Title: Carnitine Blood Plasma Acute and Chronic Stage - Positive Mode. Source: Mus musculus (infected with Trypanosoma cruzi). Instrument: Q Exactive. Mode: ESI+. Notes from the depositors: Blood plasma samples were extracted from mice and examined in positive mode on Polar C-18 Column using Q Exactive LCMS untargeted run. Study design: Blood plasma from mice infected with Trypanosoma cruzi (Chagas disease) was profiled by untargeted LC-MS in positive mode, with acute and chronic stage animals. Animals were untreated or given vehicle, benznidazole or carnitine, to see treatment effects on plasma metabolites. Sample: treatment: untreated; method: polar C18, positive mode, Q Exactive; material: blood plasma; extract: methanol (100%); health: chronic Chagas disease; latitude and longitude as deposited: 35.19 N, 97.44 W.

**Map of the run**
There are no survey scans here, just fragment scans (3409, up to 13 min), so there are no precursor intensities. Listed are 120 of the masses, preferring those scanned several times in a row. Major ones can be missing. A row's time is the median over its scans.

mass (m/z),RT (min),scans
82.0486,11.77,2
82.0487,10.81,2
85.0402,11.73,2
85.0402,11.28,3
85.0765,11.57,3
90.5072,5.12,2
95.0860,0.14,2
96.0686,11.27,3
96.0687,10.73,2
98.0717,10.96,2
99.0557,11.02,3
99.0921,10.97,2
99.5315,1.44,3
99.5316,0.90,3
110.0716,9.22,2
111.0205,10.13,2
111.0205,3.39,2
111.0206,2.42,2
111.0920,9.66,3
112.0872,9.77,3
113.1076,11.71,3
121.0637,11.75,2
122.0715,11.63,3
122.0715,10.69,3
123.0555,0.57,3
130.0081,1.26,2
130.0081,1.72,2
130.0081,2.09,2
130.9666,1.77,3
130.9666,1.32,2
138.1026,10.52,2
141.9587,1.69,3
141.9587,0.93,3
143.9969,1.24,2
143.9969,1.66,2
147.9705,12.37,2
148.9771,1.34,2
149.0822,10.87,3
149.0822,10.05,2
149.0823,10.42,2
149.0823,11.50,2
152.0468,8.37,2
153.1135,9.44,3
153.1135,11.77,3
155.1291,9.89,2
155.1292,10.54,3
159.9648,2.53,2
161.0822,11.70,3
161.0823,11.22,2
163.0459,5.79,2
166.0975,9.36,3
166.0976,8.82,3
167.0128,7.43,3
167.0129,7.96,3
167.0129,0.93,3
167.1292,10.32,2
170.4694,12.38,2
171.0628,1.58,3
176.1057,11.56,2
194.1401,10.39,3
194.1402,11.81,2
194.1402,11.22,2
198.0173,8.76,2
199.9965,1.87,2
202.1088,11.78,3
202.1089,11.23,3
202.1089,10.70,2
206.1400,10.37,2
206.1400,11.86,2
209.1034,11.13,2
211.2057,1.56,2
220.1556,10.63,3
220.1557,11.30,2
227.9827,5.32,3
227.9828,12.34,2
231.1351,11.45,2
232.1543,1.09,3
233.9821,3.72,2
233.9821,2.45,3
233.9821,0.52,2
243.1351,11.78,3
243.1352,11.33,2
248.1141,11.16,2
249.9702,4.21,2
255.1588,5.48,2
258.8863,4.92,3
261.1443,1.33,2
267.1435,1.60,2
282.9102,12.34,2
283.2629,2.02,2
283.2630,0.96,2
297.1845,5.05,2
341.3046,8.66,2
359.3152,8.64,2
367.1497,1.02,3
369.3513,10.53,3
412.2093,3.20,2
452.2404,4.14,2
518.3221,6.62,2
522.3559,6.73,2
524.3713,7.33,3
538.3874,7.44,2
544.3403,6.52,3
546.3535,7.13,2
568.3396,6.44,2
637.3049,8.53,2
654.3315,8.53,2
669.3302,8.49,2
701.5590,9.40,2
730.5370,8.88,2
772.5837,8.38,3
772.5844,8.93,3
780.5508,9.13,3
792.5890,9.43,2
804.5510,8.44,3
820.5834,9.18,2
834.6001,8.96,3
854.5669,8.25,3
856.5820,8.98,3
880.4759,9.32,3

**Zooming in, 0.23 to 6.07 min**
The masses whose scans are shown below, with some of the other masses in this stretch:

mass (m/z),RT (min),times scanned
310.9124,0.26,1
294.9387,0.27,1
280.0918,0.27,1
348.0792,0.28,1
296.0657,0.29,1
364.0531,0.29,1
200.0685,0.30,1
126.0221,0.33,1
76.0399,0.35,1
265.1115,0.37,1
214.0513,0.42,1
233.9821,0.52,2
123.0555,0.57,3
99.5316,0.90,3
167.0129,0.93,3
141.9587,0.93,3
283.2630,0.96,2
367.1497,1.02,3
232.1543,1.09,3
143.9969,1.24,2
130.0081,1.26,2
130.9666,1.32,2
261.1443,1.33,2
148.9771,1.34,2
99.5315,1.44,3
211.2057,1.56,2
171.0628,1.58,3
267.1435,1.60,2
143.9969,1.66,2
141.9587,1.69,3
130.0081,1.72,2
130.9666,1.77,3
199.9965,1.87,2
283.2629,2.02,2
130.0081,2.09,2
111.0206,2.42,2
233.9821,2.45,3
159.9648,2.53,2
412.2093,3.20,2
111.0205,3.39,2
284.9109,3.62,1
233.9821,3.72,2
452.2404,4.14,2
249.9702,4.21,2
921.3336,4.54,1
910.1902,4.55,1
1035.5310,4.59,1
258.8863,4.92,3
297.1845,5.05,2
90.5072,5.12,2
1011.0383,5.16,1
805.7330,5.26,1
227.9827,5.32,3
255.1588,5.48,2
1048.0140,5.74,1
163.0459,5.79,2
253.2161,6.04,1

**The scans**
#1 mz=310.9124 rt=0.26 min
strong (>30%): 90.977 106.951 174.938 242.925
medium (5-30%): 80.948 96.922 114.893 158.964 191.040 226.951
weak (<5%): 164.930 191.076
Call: Reads as inorganic or metal-containing ion.

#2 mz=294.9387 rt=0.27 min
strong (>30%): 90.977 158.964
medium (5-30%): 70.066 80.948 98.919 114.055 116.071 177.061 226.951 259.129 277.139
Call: Reads as salt cluster ion.

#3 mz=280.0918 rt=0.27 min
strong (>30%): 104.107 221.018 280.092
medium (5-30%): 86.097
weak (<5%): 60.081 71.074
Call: Putatively Glycero-3-phosphocholine (C8H20NO6P, [M+Na]+): C[N+](C)(C)CCOP(=O)([O-])OCC(O)CO. Class: Lipids and lipid-like molecules / Glycerophospholipids.
Peak formulas, by exact mass: 60.081 C3H10N+ protonated trimethylamine | 86.097 C5H12N+ | 104.107 C5H14NO+ choline | 221.018 C5H11NaO6P+ (piece *CCOP(=O)([O-])OCC(O)CO) | 280.092 C8H20NNaO6P+ precursor

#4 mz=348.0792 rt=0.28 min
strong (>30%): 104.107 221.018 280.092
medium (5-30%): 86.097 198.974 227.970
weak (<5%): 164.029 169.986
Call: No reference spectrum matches. Candidate ion formulas, none certain: C10H24NO6P2S+, score 0.63. The first would be C10H23NO6P2S as [M+H]+. Under C10H24NO6P2S+: fragment formulas: 198.974 C4H9O3P2S+, 104.107 C5H14NO+, 86.097 C5H12N+.

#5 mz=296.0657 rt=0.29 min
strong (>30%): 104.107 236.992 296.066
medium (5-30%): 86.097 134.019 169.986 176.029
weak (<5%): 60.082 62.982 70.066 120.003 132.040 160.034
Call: Comes out with scan 3, and together they fit one molecule, C8H20NO6P, as [M+Na]+ there and [M+K]+ here. Likely Glycero-3-phosphocholine, C[N+](C)(C)CCOP(=O)([O-])OCC(O)CO (C8H20NO6P, [M+K]+).
Possible structures for C8H20NO6P [M+K]+ (probability): Glycero-3-phosphocholine, C[N+](C)(C)CCOP(=O)([O-])OCC(O)CO 0.79 | not listed 0.21
Peak formulas, by exact mass: 86.097 C5H12N+ | 104.107 C5H14NO+ choline | 236.992 C5H11KO6P+ (piece *CCOP(=O)([O-])OCC(O)CO) | 296.066 C8H20KNO6P+ precursor

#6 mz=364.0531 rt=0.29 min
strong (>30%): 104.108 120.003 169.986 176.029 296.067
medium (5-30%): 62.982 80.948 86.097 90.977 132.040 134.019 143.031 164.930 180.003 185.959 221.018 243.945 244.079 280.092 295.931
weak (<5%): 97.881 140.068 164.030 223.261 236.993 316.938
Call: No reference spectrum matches. No confident formula. By mass alone: 104.108 C5H14NO+, 86.097 C5H12N+. Commonly read as 104.108 (choline), though other structures fit.

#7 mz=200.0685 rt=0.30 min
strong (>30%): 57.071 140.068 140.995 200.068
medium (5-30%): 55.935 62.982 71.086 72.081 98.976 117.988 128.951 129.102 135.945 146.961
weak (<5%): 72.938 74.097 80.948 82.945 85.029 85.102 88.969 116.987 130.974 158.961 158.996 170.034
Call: Likely formula C7H15NO3 ([M+K]+, ion C7H15KNO3+). Another ion of the same compound would help confirm this.
Peak formulas, by exact mass: 57.071 C4H9+ | 71.086 C5H11+ | 72.081 C4H10N+ | 140.995 C4H6KO3+ | 200.068 C7H15KNO3+ precursor

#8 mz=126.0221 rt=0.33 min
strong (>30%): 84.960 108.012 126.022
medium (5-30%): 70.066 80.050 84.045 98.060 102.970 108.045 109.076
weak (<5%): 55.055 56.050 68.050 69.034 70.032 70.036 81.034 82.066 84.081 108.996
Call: Taurine, NCCS(=O)(=O)O; C2H7NO3S, [M+H]+. No standard was run.

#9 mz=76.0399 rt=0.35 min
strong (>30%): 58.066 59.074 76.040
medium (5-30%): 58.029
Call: Best ion formula, uncertain: C2H6NO2+.

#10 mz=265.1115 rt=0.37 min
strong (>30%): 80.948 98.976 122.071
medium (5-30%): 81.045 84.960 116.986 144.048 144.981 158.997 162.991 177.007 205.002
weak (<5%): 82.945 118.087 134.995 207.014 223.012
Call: The ion is C12H17N4OS+. Some main peaks are unassigned, so the spectrum may be mixed.

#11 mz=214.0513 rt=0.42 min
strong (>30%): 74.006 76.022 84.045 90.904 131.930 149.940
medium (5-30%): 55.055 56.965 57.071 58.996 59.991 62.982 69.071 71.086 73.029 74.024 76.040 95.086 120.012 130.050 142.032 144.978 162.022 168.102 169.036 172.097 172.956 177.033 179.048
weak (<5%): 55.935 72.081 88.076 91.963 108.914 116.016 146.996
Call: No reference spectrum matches. No confident formula. By mass alone: 76.040 C2H6NO2+, 74.024 C2H4NO2+, 73.029 C3H5O2+.

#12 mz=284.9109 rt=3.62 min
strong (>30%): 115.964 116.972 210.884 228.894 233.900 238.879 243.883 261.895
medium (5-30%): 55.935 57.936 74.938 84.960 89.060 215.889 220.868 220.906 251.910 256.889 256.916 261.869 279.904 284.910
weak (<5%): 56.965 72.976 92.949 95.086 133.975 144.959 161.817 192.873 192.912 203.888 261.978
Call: Reads as inorganic or metal-containing ion.

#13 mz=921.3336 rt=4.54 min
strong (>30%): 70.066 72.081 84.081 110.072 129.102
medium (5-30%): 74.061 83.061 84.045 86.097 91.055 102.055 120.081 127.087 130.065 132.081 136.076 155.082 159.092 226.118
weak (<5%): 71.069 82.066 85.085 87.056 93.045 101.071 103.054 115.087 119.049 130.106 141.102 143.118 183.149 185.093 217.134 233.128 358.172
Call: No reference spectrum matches. No confident formula. By mass alone: 159.092 C10H11N2+, 155.082 C7H11N2O2+, 132.081 C9H10N+, 130.065 C9H8N+, 120.081 C8H10N+, 110.072 C5H8N3+, 102.055 C4H8NO2+, 91.055 C7H7+, 86.097 C5H12N+, 84.081 C5H10N+, 84.045 C4H6NO+, 83.061 C4H7N2+, 74.061 C3H8NO+, 72.081 C4H10N+, 70.066 C4H8N+. Commonly read as 120.081 (phenylalanine immonium), 110.072 (histidine immonium), 86.097 (leucine or isoleucine immonium), though other structures fit.

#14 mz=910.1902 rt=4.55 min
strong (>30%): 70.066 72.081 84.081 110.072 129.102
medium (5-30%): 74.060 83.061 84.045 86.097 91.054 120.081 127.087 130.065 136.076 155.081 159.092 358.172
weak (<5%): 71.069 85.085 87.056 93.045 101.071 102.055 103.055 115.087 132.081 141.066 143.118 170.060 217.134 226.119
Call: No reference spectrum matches. No confident formula. By mass alone: 159.092 C10H11N2+, 130.065 C9H8N+, 127.087 C6H11N2O+, 120.081 C8H10N+, 110.072 C5H8N3+, 91.054 C7H7+, 86.097 C5H12N+, 84.081 C5H10N+, 84.045 C4H6NO+, 83.061 C4H7N2+, 74.060 C3H8NO+, 72.081 C4H10N+, 70.066 C4H8N+. Commonly read as 120.081 (phenylalanine immonium), 110.072 (histidine immonium), 86.097 (leucine or isoleucine immonium), though other structures fit.

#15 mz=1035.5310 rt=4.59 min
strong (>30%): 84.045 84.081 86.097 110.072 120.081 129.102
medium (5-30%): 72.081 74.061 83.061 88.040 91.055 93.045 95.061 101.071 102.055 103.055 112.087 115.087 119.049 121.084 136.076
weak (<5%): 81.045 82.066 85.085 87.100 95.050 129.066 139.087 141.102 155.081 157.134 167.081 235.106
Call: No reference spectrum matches. No confident formula. By mass alone: 136.076 C8H10NO+, 120.081 C8H10N+, 115.087 C5H11N2O+, 112.087 C5H10N3+, 110.072 C5H8N3+, 103.055 C8H7+, 102.055 C4H8NO2+, 101.071 C4H9N2O+, 95.061 C5H7N2+, 93.045 C5H5N2+, 91.055 C7H7+, 88.040 C3H6NO2+, 86.097 C5H12N+, 84.081 C5H10N+, 84.045 C4H6NO+, 83.061 C4H7N2+, 74.061 C3H8NO+, 72.081 C4H10N+. Commonly read as 136.076 (tyrosine immonium), 120.081 (phenylalanine immonium), 110.072 (histidine immonium), though other structures fit.

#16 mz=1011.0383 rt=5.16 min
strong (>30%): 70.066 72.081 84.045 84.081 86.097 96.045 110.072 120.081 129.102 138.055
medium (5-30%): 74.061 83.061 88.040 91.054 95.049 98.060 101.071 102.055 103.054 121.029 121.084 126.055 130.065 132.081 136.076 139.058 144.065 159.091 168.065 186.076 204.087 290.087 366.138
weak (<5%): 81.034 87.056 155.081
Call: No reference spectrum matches. No confident formula. By mass alone: 159.091 C10H11N2+, 144.065 C6H10NO3+, 136.076 C8H10NO+, 132.081 C9H10N+, 130.065 C9H8N+, 126.055 C6H8NO2+, 120.081 C8H10N+, 110.072 C5H8N3+, 103.054 C8H7+, 102.055 C4H8NO2+, 101.071 C4H9N2O+, 98.060 C5H8NO+, 96.045 C5H6NO+, 95.049 C6H7O+, 91.054 C7H7+, 88.040 C3H6NO2+, 86.097 C5H12N+, 84.081 C5H10N+, 84.045 C4H6NO+, 83.061 C4H7N2+, 74.061 C3H8NO+, 72.081 C4H10N+, 70.066 C4H8N+. Commonly read as 136.076 (tyrosine immonium), 120.081 (phenylalanine immonium), 110.072 (histidine immonium), though other structures fit.

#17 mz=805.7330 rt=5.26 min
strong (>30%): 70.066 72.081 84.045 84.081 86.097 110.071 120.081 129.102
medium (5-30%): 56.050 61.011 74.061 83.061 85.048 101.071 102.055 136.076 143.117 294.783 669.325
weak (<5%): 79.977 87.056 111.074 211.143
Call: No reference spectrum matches. No confident formula. By mass alone: 129.102 C6H13N2O+, 120.081 C8H10N+, 110.071 C5H8N3+, 102.055 C4H8NO2+, 101.071 C4H9N2O+, 86.097 C5H12N+, 84.081 C5H10N+, 84.045 C4H6NO+, 83.061 C4H7N2+, 74.061 C3H8NO+, 72.081 C4H10N+, 70.066 C4H8N+, 56.050 C3H6N+. Commonly read as 120.081 (phenylalanine immonium), 110.071 (histidine immonium), 86.097 (leucine or isoleucine immonium), though other structures fit.

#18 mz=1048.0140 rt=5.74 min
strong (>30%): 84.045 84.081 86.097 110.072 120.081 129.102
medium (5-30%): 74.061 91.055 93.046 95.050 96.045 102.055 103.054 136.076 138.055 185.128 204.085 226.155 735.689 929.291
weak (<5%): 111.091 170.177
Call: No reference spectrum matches. No confident formula. By mass alone: 120.081 C8H10N+, 110.072 C5H8N3+, 103.054 C8H7+, 102.055 C4H8NO2+, 96.045 C5H6NO+, 95.050 C6H7O+, 93.046 C5H5N2+, 91.055 C7H7+, 86.097 C5H12N+, 84.081 C5H10N+, 84.045 C4H6NO+, 74.061 C3H8NO+. Commonly read as 120.081 (phenylalanine immonium), 110.072 (histidine immonium), 91.055 (benzyl or tropylium), though other structures fit.

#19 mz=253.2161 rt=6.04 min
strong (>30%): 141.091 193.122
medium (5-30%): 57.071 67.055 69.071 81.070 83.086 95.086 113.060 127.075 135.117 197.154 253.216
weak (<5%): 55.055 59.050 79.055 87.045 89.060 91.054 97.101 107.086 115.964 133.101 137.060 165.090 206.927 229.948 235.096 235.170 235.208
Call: The ion is C16H29O2+.
Peak formulas, by exact mass: 57.071 C4H9+ | 67.055 C5H7+ | 69.071 C5H9+ | 81.070 C6H9+ | 83.086 C6H11+ | 95.086 C7H11+ | 97.101 C7H13+ | 113.060 C6H9O2+ | 127.075 C7H11O2+ | 135.117 C10H15+ | 141.091 C8H13O2+ | 197.154 C12H21O2+ | 253.216 C16H29O2+ precursor

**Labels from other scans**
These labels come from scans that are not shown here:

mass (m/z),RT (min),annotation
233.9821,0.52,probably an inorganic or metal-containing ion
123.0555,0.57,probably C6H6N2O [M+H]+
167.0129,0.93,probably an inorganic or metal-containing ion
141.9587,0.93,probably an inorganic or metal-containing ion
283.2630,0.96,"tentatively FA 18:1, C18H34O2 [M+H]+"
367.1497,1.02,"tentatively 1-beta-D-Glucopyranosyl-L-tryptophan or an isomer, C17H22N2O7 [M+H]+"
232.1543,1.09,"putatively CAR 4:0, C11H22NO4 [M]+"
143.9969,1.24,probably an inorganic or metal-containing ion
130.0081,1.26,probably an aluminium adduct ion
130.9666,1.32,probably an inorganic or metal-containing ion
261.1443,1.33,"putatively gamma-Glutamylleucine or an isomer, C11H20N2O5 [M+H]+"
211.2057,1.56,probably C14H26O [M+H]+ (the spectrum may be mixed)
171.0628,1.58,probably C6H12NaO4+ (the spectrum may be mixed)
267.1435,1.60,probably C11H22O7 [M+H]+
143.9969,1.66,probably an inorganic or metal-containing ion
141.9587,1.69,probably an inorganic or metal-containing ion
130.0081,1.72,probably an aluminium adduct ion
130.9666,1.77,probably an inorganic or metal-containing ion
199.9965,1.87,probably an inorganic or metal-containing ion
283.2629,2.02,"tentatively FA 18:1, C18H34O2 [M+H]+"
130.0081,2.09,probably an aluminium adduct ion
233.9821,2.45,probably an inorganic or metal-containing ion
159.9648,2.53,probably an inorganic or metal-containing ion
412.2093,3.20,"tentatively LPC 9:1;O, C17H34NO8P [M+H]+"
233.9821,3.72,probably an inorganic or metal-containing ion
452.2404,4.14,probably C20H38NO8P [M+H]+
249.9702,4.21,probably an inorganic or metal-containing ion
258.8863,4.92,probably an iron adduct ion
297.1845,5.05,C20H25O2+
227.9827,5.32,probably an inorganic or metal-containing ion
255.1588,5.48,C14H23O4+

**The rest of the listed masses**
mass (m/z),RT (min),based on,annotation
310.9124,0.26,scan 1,probably an inorganic or metal-containing ion
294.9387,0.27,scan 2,probably a salt cluster ion
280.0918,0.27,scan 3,"putatively Glycero-3-phosphocholine, C8H20NO6P [M+Na]+"
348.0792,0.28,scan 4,not assigned
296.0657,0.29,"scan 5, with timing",probably [M+K]+ of the molecule that gives 280.0918 (putatively Glycero-3-phosphocholine)
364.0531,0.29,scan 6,not assigned
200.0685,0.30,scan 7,probably C7H15NO3 [M+K]+
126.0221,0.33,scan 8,"likely Taurine, C2H7NO3S [M+H]+"
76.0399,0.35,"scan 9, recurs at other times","tentatively C2H6NO2+ (perhaps background, or a peak's tail)"
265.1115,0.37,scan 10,probably C12H17N4OS+ (the spectrum may be mixed)
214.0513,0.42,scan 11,not assigned
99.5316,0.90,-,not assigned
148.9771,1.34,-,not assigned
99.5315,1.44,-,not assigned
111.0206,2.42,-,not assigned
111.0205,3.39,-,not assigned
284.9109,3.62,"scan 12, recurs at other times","probably an inorganic or metal-containing ion (perhaps background, or a peak's tail)"
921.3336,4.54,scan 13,not assigned
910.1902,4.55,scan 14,not assigned
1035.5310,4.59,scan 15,not assigned
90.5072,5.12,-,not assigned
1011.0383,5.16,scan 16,not assigned
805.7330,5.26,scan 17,not assigned
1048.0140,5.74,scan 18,not assigned
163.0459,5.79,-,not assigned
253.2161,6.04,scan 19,C16H29O2+

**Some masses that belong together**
- At 0.27 min, 2 masses probably come from one molecule, putatively Glycero-3-phosphocholine (C8H20NO6P): 280.0918 [M+Na]+ and 296.0657 [M+K]+.